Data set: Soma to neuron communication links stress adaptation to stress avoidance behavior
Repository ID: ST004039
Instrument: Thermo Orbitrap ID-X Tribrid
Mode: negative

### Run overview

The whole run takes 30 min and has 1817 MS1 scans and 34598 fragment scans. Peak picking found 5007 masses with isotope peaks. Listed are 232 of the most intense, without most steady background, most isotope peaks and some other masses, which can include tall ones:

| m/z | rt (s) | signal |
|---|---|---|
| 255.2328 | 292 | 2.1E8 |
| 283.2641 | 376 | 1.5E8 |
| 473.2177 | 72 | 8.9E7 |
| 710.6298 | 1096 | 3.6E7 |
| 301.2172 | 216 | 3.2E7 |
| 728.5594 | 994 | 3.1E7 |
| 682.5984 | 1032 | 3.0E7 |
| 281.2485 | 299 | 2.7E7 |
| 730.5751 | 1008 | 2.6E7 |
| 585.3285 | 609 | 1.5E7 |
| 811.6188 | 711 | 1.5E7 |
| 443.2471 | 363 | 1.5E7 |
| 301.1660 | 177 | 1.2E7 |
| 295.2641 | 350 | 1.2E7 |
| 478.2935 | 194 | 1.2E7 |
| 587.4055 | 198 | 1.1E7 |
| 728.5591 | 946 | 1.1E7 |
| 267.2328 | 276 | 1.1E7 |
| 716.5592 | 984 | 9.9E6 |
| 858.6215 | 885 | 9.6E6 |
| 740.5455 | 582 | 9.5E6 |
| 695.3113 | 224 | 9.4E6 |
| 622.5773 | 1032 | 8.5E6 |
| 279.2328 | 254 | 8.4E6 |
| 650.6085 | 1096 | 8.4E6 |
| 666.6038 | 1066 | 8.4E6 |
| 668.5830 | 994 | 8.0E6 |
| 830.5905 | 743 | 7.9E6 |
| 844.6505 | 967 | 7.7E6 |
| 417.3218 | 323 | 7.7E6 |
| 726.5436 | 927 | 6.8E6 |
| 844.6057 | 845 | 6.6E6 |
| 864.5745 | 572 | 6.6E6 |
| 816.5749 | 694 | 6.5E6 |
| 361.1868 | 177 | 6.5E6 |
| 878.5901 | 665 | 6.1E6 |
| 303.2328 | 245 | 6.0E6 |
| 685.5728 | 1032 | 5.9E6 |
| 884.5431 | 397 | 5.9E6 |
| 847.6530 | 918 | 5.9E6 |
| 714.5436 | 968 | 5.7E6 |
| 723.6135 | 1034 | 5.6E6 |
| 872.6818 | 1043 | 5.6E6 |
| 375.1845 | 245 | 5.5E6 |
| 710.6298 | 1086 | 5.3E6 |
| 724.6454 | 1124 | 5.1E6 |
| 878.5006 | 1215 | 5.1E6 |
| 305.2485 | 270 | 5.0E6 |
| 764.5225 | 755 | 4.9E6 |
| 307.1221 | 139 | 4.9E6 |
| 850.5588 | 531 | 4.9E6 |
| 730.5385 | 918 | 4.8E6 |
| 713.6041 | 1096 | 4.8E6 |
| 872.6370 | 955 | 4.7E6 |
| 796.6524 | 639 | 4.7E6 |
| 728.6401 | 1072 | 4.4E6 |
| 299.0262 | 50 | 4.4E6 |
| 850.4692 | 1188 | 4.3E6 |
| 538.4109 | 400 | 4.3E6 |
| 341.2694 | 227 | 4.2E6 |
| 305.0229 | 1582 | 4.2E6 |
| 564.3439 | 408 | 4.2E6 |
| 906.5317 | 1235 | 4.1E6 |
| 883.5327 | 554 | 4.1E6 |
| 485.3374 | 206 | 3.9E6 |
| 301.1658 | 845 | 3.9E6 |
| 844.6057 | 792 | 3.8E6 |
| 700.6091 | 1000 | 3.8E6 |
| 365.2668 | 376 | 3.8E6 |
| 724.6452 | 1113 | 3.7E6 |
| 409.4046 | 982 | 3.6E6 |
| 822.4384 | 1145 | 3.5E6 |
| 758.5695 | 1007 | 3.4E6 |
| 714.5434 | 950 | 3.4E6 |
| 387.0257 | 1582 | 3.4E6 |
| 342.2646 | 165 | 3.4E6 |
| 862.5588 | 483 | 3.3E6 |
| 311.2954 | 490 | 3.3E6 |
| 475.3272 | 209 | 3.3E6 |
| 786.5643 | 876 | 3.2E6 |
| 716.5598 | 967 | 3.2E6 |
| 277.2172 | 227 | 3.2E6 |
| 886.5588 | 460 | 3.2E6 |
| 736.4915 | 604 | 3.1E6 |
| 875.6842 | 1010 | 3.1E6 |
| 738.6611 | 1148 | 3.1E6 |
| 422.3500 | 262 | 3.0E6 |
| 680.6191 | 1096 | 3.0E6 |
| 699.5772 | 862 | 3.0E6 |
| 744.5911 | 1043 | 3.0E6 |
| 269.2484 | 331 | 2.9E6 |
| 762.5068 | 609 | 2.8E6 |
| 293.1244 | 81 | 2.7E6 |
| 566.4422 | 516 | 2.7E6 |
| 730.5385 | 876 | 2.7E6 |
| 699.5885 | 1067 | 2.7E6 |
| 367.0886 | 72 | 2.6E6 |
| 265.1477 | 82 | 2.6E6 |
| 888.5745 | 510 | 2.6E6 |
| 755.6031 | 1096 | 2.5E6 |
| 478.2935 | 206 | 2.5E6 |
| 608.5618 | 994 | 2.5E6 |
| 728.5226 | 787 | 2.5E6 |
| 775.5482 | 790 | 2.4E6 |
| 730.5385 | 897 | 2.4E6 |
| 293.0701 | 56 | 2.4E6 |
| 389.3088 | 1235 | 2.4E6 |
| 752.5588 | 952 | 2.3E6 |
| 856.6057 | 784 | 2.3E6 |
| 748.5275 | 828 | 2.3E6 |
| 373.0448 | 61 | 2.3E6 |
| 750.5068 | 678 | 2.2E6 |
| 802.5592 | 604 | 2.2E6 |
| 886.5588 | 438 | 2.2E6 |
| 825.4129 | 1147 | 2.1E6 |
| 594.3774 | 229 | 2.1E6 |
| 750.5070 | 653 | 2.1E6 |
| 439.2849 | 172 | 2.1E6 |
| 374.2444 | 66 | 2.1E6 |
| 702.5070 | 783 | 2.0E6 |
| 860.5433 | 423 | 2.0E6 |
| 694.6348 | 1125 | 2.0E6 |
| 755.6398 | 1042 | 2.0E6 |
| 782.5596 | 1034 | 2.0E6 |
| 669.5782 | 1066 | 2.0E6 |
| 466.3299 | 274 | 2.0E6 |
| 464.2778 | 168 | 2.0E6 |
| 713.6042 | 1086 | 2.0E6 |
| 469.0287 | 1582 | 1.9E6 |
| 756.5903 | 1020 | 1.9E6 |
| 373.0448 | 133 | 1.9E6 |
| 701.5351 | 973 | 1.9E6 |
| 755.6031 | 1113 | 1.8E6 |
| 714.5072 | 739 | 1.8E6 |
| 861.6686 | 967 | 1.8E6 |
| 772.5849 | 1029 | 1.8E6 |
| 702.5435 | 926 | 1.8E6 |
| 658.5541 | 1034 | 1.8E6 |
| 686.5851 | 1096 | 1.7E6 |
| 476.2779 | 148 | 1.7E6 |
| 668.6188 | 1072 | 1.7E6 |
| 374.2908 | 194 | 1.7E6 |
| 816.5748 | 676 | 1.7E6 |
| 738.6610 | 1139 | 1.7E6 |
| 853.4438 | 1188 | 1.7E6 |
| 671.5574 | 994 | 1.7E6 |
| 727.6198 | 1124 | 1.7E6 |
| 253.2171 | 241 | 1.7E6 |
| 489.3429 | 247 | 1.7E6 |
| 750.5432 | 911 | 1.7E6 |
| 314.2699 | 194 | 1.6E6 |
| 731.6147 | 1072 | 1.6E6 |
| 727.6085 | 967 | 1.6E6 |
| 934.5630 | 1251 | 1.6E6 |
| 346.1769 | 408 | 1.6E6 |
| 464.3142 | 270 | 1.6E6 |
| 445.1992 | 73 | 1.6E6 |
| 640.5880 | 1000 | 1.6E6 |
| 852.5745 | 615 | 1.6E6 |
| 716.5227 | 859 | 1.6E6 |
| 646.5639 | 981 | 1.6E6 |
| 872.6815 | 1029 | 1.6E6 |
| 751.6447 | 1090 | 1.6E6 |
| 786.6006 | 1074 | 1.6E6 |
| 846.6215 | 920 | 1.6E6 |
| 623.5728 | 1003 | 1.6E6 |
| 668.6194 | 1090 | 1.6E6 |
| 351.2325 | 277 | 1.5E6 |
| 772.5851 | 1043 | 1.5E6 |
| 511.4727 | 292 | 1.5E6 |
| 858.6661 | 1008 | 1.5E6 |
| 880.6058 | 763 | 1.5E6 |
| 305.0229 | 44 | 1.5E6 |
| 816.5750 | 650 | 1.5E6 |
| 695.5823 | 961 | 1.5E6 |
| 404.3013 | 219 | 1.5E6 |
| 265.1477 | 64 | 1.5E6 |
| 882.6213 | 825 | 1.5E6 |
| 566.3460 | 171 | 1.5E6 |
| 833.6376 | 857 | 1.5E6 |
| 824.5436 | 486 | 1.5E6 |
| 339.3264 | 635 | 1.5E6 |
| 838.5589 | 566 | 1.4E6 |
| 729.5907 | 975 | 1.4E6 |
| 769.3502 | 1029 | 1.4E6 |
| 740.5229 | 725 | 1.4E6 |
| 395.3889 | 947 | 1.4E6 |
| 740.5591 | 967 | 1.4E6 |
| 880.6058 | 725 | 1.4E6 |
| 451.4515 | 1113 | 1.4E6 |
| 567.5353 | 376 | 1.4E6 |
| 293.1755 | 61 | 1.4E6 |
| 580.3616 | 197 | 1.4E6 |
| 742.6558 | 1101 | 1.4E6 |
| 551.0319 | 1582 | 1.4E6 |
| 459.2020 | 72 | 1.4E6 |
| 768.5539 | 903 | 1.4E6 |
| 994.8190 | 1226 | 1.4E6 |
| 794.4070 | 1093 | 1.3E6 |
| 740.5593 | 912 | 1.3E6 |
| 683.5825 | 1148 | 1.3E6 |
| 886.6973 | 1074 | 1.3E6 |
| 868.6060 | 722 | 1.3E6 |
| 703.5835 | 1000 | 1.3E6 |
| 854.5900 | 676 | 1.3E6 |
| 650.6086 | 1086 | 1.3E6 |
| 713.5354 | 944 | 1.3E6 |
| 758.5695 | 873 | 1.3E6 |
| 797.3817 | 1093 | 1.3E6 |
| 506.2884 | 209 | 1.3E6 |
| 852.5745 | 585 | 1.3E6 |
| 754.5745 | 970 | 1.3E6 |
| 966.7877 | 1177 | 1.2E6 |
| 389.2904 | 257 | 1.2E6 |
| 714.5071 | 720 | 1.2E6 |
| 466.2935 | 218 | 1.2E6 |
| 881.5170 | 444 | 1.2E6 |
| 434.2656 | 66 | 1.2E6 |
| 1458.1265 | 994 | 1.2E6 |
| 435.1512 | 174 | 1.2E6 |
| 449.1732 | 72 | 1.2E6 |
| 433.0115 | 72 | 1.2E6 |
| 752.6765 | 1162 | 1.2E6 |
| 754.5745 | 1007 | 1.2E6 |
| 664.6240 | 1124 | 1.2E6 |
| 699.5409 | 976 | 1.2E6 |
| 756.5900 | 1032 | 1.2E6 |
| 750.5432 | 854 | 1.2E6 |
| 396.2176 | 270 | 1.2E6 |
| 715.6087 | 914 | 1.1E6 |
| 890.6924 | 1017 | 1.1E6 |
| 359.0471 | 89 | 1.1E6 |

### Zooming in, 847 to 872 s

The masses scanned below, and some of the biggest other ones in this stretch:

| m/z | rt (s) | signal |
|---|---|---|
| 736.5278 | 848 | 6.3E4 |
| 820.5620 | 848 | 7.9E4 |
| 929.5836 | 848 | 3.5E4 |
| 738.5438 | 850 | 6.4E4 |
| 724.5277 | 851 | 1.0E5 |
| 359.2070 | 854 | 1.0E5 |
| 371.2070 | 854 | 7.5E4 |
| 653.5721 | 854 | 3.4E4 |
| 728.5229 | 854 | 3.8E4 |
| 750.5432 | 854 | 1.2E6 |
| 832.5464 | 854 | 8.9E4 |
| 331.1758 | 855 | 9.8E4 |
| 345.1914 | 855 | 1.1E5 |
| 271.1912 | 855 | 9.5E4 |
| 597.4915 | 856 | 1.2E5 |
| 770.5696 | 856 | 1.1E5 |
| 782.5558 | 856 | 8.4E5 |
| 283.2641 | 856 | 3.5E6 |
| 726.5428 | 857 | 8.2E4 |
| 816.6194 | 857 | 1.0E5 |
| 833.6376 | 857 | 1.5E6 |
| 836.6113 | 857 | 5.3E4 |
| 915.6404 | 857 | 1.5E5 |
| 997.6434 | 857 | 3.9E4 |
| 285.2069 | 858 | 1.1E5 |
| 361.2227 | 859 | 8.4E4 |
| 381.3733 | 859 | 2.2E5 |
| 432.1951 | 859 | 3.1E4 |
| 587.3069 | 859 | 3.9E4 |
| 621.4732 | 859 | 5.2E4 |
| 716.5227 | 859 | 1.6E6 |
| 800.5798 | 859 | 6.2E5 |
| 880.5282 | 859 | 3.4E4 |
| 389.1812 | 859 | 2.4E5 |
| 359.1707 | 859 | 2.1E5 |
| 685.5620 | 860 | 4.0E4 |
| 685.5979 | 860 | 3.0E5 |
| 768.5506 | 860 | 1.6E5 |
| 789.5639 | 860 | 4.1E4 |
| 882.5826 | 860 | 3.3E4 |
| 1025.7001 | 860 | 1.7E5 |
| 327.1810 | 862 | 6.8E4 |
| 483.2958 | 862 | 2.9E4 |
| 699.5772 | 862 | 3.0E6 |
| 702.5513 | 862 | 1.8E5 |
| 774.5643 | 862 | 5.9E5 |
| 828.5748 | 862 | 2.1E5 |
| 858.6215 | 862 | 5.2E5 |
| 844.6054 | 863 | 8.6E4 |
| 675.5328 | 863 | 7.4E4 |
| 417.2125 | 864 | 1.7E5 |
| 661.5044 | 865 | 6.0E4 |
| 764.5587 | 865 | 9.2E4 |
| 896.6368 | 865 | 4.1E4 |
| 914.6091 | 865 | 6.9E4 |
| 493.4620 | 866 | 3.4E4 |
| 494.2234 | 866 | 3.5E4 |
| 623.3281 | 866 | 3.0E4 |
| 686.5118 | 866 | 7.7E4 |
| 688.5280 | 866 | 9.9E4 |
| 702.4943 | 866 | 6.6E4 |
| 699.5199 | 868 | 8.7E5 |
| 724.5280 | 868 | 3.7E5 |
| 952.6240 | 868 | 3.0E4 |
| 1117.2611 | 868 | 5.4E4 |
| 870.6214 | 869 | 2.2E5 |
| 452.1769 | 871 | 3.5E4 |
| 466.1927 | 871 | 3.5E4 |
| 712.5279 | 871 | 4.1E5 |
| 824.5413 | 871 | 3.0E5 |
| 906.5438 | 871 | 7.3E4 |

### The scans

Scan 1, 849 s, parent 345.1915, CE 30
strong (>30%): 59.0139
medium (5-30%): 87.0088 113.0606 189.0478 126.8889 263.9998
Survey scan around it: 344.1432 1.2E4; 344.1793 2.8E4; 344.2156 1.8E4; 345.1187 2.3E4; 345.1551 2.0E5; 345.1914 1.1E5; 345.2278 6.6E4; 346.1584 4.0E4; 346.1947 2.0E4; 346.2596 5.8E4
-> Composition C17H29O7-; not identified further.
Peak assignments: 59.0139 C2H3O2-; 87.0088 C3H3O3-; 113.0606 C6H9O2-

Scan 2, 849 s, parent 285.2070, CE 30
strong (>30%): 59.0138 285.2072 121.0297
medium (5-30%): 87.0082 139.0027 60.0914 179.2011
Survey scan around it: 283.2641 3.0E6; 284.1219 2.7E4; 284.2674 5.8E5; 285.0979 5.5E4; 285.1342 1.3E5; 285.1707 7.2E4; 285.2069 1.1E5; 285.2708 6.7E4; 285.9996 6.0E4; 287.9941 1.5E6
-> Composition C16H29O4-; not identified further.
Peak assignments: 59.0138 C2H3O2-; 87.0082 C3H3O3-; 121.0297 C7H5O2-; 285.2072 C16H29O4- precursor

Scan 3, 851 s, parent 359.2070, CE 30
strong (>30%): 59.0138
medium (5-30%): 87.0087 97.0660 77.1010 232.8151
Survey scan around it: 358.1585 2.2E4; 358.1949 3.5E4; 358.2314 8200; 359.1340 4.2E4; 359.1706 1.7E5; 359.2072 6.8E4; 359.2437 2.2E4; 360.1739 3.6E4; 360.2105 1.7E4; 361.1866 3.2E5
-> Composition C18H31O7-; not identified further.
Peak assignments: 59.0138 C2H3O2-; 87.0087 C3H3O3-; 97.0660 C6H9O-

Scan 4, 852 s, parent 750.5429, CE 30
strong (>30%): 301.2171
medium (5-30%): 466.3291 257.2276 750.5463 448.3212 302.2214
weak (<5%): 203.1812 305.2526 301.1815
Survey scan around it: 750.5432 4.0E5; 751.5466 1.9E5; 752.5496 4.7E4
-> Likely formula C43H78NO7P ([M-H]-, ion C43H77NO7P-). Likely class: Glycerophospholipids.
Peak assignments: 203.1812 C15H23-; 257.2276 C19H29-; 301.2171 C20H29O2-; 466.3291 C23H49NO6P-; 750.5463 C43H77NO7P- precursor

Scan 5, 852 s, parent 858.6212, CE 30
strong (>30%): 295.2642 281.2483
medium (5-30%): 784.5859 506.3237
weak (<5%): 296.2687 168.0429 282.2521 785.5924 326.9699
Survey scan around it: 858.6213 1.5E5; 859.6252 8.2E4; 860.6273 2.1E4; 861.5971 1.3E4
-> Fragments are those of a phosphatidylcholine. Mass fits PC 18:1_19:1, C45H86NO8P, as [M+CH3COO]-. Double-bond positions are not determined.
Peak assignments: 168.0429 C4H11NO4P-; 281.2483 C18H33O2-; 295.2642 C19H35O2-; 506.3237 C25H49NO7P-; 784.5859 C44H83NO8P- (C3H6O2 lost)

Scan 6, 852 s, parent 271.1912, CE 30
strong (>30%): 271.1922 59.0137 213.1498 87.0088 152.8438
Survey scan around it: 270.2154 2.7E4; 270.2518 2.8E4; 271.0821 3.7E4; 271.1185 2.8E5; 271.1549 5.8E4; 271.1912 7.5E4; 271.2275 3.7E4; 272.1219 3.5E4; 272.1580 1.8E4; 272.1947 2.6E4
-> Composition C15H27O4-; not identified further.
Peak assignments: 59.0137 C2H3O2-; 87.0088 C3H3O3-; 213.1498 C12H21O3- (C3H6O lost); 271.1922 C15H27O4- precursor

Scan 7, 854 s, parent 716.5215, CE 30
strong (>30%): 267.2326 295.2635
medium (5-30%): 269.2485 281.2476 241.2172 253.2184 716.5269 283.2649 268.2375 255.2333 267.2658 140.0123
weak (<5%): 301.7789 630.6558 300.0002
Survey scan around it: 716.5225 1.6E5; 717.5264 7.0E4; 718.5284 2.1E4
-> Level 3: PE 34:1 | C39H76NO8P | [M-H]-. Only the total of carbons and double bonds is known.
Peak assignments: 140.0123 C2H7NO4P-; 241.2172 C15H29O2-; 255.2333 C16H31O2-; 267.2326 C17H31O2-; 269.2485 C17H33O2-; 281.2476 C18H33O2-; 283.2649 C18H35O2-; 295.2635 C19H35O2-; 716.5269 C39H75NO8P- precursor

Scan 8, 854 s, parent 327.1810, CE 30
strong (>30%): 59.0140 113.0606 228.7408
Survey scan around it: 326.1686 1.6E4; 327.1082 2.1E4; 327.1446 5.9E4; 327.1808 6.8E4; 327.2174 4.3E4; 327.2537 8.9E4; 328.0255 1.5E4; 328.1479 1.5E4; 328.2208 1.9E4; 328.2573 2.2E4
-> Composition C17H27O6-; not identified further.
Peak assignments: 59.0140 C2H3O2-; 113.0606 C6H9O2-

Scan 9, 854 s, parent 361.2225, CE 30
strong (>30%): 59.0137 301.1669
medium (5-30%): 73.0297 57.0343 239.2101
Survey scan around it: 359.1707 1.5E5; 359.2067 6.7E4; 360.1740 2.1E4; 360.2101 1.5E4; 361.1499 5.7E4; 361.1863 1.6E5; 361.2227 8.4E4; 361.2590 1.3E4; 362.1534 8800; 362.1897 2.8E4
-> Composition C18H33O7-; not identified further.
Peak assignments: 57.0343 C3H5O-; 59.0137 C2H3O2-; 73.0297 C3H5O2-

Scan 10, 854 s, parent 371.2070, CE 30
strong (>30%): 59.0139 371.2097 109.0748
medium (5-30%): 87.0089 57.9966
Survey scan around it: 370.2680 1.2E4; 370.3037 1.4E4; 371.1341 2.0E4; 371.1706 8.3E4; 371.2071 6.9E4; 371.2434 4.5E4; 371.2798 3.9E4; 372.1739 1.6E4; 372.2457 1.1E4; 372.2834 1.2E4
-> Composition C19H31O7-; not identified further.
Peak assignments: 59.0139 C2H3O2-; 87.0089 C3H3O3-; 371.2097 C19H31O7- precursor

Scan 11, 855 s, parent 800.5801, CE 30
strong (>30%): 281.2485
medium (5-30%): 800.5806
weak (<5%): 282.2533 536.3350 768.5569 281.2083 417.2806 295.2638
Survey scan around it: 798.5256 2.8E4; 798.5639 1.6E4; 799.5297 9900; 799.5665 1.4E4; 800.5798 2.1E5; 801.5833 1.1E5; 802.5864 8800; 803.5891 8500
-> Likely formula C44H84NO9P ([M-H]-, ion C44H83NO9P-). Likely class: Glycerophospholipids.
Peak assignments: 281.2485 C18H33O2-; 536.3350 C26H51NO8P-; 800.5806 C44H83NO9P- precursor

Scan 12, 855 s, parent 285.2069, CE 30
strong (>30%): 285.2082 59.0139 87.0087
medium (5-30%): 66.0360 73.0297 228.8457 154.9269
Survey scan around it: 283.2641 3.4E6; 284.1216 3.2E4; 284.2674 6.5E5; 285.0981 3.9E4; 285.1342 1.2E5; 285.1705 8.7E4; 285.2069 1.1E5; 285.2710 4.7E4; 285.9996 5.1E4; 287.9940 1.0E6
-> Composition C16H29O4-; not identified further.
Peak assignments: 59.0139 C2H3O2-; 73.0297 C3H5O2-; 87.0087 C3H3O3-; 285.2082 C16H29O4- precursor

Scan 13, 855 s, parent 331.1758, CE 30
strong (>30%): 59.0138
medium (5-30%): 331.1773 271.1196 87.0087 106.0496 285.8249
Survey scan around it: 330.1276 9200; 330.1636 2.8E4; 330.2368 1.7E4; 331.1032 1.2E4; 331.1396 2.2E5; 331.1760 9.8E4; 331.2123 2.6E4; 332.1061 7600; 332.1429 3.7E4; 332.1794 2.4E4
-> Composition C16H27O7-; not identified further.
Peak assignments: 59.0138 C2H3O2-; 87.0087 C3H3O3-; 271.1196 C13H19O6- (C3H8O lost); 331.1773 C16H27O7- precursor

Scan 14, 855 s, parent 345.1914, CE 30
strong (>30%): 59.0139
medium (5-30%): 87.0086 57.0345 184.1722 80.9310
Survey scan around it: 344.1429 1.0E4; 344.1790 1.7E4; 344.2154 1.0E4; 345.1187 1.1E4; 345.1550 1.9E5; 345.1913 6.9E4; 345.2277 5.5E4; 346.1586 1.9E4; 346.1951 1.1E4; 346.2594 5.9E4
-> Composition C17H29O7-; not identified further.
Peak assignments: 57.0345 C3H5O-; 59.0139 C2H3O2-; 87.0086 C3H3O3-

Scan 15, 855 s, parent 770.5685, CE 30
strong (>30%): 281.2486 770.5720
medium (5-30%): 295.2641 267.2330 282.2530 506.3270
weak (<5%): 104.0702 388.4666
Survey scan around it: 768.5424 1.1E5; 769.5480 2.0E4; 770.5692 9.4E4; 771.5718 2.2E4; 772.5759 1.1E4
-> Likely formula C43H82NO8P ([M-H]-, ion C43H81NO8P-). Likely class: Glycerophospholipids.
Peak assignments: 267.2330 C17H31O2-; 281.2486 C18H33O2-; 295.2641 C19H35O2-; 770.5720 C43H81NO8P- precursor

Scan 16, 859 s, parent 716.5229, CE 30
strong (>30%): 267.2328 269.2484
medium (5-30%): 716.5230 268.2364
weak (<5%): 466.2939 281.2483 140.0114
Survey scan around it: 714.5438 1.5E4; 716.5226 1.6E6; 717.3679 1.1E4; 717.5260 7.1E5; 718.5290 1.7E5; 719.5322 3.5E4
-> Fragments are those of a phosphatidylethanolamine. Mass fits PE 17:0_17:1, C39H76NO8P, as [M-H]-.
Peak assignments: 267.2328 C17H31O2-; 269.2484 C17H33O2-; 716.5230 C39H75NO8P- precursor

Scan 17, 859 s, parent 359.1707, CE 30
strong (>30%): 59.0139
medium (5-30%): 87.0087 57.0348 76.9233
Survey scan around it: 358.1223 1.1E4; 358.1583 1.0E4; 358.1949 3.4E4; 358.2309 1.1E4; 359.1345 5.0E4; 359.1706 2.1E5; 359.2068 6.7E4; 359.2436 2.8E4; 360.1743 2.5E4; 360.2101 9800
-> Composition C17H27O8-; not identified further.
Peak assignments: 57.0348 C3H5O-; 59.0139 C2H3O2-; 87.0087 C3H3O3-

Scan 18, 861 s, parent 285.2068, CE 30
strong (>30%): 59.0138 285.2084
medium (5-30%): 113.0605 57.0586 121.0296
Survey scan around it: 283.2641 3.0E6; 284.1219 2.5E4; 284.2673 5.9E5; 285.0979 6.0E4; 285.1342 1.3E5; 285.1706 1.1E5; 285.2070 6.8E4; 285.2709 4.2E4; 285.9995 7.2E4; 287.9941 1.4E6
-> Composition C16H29O4-; not identified further.
Peak assignments: 59.0138 C2H3O2-; 113.0605 C6H9O2-; 121.0296 C7H5O2-; 285.2084 C16H29O4- precursor

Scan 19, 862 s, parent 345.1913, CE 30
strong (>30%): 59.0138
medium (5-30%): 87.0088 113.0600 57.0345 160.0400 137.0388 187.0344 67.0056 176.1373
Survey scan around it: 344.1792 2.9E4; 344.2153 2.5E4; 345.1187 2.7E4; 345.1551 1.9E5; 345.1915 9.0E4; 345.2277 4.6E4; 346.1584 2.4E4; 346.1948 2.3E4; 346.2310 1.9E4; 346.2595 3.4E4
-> Composition C17H29O7-; not identified further.
Peak assignments: 57.0345 C3H5O-; 59.0138 C2H3O2-; 87.0088 C3H3O3-; 113.0600 C6H9O2-

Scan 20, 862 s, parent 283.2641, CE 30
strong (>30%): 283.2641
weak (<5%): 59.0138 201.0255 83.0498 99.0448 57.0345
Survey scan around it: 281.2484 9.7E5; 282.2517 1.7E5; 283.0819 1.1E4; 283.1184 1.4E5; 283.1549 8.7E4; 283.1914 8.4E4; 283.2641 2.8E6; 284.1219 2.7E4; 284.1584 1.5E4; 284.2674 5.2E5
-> Likely formula C18H36O2 ([M-H]-, ion C18H35O2-). Likely class: Fatty Acyls.
Peak assignments: 57.0345 C3H5O-; 59.0138 C2H3O2-; 83.0498 C5H7O-; 99.0448 C5H7O2-; 283.2641 C18H35O2- precursor

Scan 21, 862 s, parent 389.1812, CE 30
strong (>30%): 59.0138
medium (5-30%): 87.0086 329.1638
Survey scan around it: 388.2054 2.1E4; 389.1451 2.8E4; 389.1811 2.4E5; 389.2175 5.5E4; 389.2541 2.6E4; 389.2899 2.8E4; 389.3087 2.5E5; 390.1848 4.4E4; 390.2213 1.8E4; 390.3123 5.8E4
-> Composition C18H29O9-; not identified further.
Peak assignments: 59.0138 C2H3O2-; 87.0086 C3H3O3-

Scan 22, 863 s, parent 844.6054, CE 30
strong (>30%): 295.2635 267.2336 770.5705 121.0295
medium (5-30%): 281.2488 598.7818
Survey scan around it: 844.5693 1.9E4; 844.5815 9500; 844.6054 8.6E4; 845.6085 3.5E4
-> phosphatidylcholine; PC 17:1_19:1; C44H84NO8P; [M+CH3COO]-. Chain lengths come from the fragments; sn-positions and double-bond positions are open.
Peak assignments: 121.0295 C7H5O2-; 267.2336 C17H31O2-; 281.2488 C18H33O2-; 295.2635 C19H35O2-; 770.5705 C43H81NO8P- (C3H6O2 lost)

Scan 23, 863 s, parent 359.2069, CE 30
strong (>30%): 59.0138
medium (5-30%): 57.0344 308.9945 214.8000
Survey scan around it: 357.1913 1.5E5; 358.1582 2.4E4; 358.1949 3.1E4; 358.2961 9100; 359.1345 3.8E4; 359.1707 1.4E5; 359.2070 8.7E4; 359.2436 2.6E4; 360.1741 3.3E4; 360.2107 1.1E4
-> Composition C18H31O7-; not identified further.
Peak assignments: 57.0344 C3H5O-; 59.0138 C2H3O2-

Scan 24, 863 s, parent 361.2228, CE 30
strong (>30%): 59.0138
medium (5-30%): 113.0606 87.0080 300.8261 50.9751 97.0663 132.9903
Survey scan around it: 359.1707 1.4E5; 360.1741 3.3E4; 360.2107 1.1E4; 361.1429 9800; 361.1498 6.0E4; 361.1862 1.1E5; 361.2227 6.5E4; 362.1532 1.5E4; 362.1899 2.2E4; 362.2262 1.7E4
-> Composition C18H33O7-; not identified further.
Peak assignments: 59.0138 C2H3O2-; 87.0080 C3H3O3-; 97.0663 C6H9O-; 113.0606 C6H9O2-

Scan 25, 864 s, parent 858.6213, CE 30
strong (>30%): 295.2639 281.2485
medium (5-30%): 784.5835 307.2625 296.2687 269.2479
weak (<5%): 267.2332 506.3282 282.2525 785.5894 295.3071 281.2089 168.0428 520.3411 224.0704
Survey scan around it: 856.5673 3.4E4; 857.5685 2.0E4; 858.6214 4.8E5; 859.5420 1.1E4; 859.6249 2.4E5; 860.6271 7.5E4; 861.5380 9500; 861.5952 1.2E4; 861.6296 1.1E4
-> The fragments point to phosphatidylcholine: PC 18:1_19:1, C45H86NO8P, [M+CH3COO]-.
Peak assignments: 267.2332 C17H31O2-; 269.2479 C17H33O2-; 281.2485 C18H33O2-; 295.2639 C19H35O2-

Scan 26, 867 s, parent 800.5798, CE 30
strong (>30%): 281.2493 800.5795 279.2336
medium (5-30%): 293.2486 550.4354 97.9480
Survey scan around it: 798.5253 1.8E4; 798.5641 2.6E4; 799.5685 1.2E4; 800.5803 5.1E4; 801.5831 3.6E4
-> Ion formula probably C44H83NO9P-.
Peak assignments: 279.2336 C18H31O2-; 281.2493 C18H33O2-; 293.2486 C19H33O2-; 800.5795 C44H83NO9P- precursor

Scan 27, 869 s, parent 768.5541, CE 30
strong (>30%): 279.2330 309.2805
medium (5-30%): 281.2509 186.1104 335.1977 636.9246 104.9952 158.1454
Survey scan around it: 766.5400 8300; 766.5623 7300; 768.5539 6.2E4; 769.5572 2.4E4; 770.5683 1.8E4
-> Likely formula C43H80NO8P ([M-H]-, ion C43H79NO8P-). Likely class: Glycerophospholipids.
Peak assignments: 279.2330 C18H31O2-; 309.2805 C20H37O2-

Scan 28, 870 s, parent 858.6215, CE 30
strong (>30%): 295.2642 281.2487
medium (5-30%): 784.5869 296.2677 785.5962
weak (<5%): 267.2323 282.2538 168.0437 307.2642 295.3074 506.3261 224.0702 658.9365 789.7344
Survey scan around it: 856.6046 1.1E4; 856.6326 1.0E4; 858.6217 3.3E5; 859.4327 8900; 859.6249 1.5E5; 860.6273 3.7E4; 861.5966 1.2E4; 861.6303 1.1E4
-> Level 3: PC 18:1_19:1 | C45H86NO8P | [M+CH3COO]-. Chain lengths come from the fragments; sn-positions and double-bond positions are open.
Peak assignments: 281.2487 C18H33O2-; 295.2642 C19H35O2-; 784.5869 C44H83NO8P- (C3H6O2 lost)

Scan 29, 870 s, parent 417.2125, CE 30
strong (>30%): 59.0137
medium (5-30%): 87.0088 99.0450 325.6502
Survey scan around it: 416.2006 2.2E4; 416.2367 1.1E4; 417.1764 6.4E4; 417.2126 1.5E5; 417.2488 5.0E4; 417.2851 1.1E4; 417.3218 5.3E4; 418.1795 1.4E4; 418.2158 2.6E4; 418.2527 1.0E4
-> Composition C20H33O9-; not identified further.
Peak assignments: 59.0137 C2H3O2-; 87.0088 C3H3O3-; 99.0450 C5H7O2-

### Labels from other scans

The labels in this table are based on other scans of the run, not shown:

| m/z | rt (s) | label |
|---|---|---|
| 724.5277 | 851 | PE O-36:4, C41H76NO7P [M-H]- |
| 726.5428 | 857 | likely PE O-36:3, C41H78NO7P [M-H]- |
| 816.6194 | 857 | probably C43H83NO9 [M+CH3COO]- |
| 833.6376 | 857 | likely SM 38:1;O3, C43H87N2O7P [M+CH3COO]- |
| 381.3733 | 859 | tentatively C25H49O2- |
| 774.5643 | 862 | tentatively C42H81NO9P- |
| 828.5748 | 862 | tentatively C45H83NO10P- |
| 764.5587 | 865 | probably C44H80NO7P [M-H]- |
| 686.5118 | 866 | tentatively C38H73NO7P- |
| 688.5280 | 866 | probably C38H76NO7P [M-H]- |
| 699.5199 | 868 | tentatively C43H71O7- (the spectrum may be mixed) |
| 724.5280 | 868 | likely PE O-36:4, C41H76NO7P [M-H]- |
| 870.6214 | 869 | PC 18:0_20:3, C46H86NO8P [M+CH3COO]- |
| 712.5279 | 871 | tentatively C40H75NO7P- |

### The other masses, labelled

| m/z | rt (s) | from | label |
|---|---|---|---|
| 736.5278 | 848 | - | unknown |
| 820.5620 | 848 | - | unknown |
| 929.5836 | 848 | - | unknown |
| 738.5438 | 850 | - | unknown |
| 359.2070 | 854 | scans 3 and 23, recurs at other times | C18H31O7- (perhaps background, or a peak's tail) |
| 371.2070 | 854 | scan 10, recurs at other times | C19H31O7- (perhaps background, or a peak's tail) |
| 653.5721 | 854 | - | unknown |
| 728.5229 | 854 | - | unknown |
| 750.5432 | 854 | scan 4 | probably C43H78NO7P [M-H]- |
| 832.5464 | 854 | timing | probably [M-H+CH3COONa]- of the molecule that gives 750.5432 (C43H78NO7P) |
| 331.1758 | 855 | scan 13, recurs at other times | C16H27O7- (perhaps background, or a peak's tail) |
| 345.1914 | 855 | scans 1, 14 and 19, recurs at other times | C17H29O7- (perhaps background, or a peak's tail) |
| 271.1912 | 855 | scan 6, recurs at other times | C15H27O4- (perhaps background, or a peak's tail) |
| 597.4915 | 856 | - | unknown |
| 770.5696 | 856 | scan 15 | probably C43H82NO8P [M-H]- |
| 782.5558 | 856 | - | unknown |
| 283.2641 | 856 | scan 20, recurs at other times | probably C18H36O2 [M-H]- (perhaps background, or a peak's tail) |
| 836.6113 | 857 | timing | probably [M+NO3]- of the molecule that gives 833.6376 (likely SM 38:1;O3) |
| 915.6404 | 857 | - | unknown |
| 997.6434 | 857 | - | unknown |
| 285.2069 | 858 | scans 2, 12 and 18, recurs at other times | C16H29O4- (perhaps background, or a peak's tail) |
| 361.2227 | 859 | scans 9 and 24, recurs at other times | C18H33O7- (perhaps background, or a peak's tail) |
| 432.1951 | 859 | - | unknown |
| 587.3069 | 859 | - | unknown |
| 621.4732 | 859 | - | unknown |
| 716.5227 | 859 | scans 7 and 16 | PE 34:1, C39H76NO8P [M-H]- |
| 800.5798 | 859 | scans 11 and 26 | probably C44H84NO9P [M-H]- |
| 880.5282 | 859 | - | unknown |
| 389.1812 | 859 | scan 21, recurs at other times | C18H29O9- (perhaps background, or a peak's tail) |
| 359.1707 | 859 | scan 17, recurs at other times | C17H27O8- (perhaps background, or a peak's tail) |
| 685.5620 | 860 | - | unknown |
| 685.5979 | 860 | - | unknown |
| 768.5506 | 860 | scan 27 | probably C43H80NO8P [M-H]- |
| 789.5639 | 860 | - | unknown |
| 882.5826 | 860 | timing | probably [M-H+CH3COONa]- of the molecule that gives 800.5798 (C44H84NO9P) |
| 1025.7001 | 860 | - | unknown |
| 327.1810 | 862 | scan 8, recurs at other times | C17H27O6- (perhaps background, or a peak's tail) |
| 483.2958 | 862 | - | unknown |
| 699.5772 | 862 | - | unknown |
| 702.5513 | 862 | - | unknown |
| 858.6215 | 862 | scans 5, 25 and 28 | PC 18:1_19:1, C45H86NO8P [M+CH3COO]- |
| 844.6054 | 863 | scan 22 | PC 17:1_19:1, C44H84NO8P [M+CH3COO]- |
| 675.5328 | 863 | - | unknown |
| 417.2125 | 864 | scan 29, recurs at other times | C20H33O9- (perhaps background, or a peak's tail) |
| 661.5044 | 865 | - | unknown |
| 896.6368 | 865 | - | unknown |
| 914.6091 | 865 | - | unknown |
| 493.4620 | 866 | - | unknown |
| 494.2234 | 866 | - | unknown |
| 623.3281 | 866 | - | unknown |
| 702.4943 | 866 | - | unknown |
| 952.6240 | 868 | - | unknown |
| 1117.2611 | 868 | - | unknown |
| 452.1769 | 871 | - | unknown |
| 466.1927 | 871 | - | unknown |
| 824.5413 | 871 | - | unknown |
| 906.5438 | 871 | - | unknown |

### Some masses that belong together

- At 854 s, 2 masses probably come from one molecule, C43H78NO7P: 750.5432 [M-H]- and 832.5464 [M-H+CH3COONa]-.
- At 857 s, 2 masses probably come from one molecule, likely SM 38:1;O3 (C43H87N2O7P): 833.6376 [M+CH3COO]- and 836.6113 [M+NO3]-.
- At 859 s, 2 masses probably come from one molecule, C44H84NO9P: 800.5798 [M-H]- and 882.5826 [M-H+CH3COONa]-.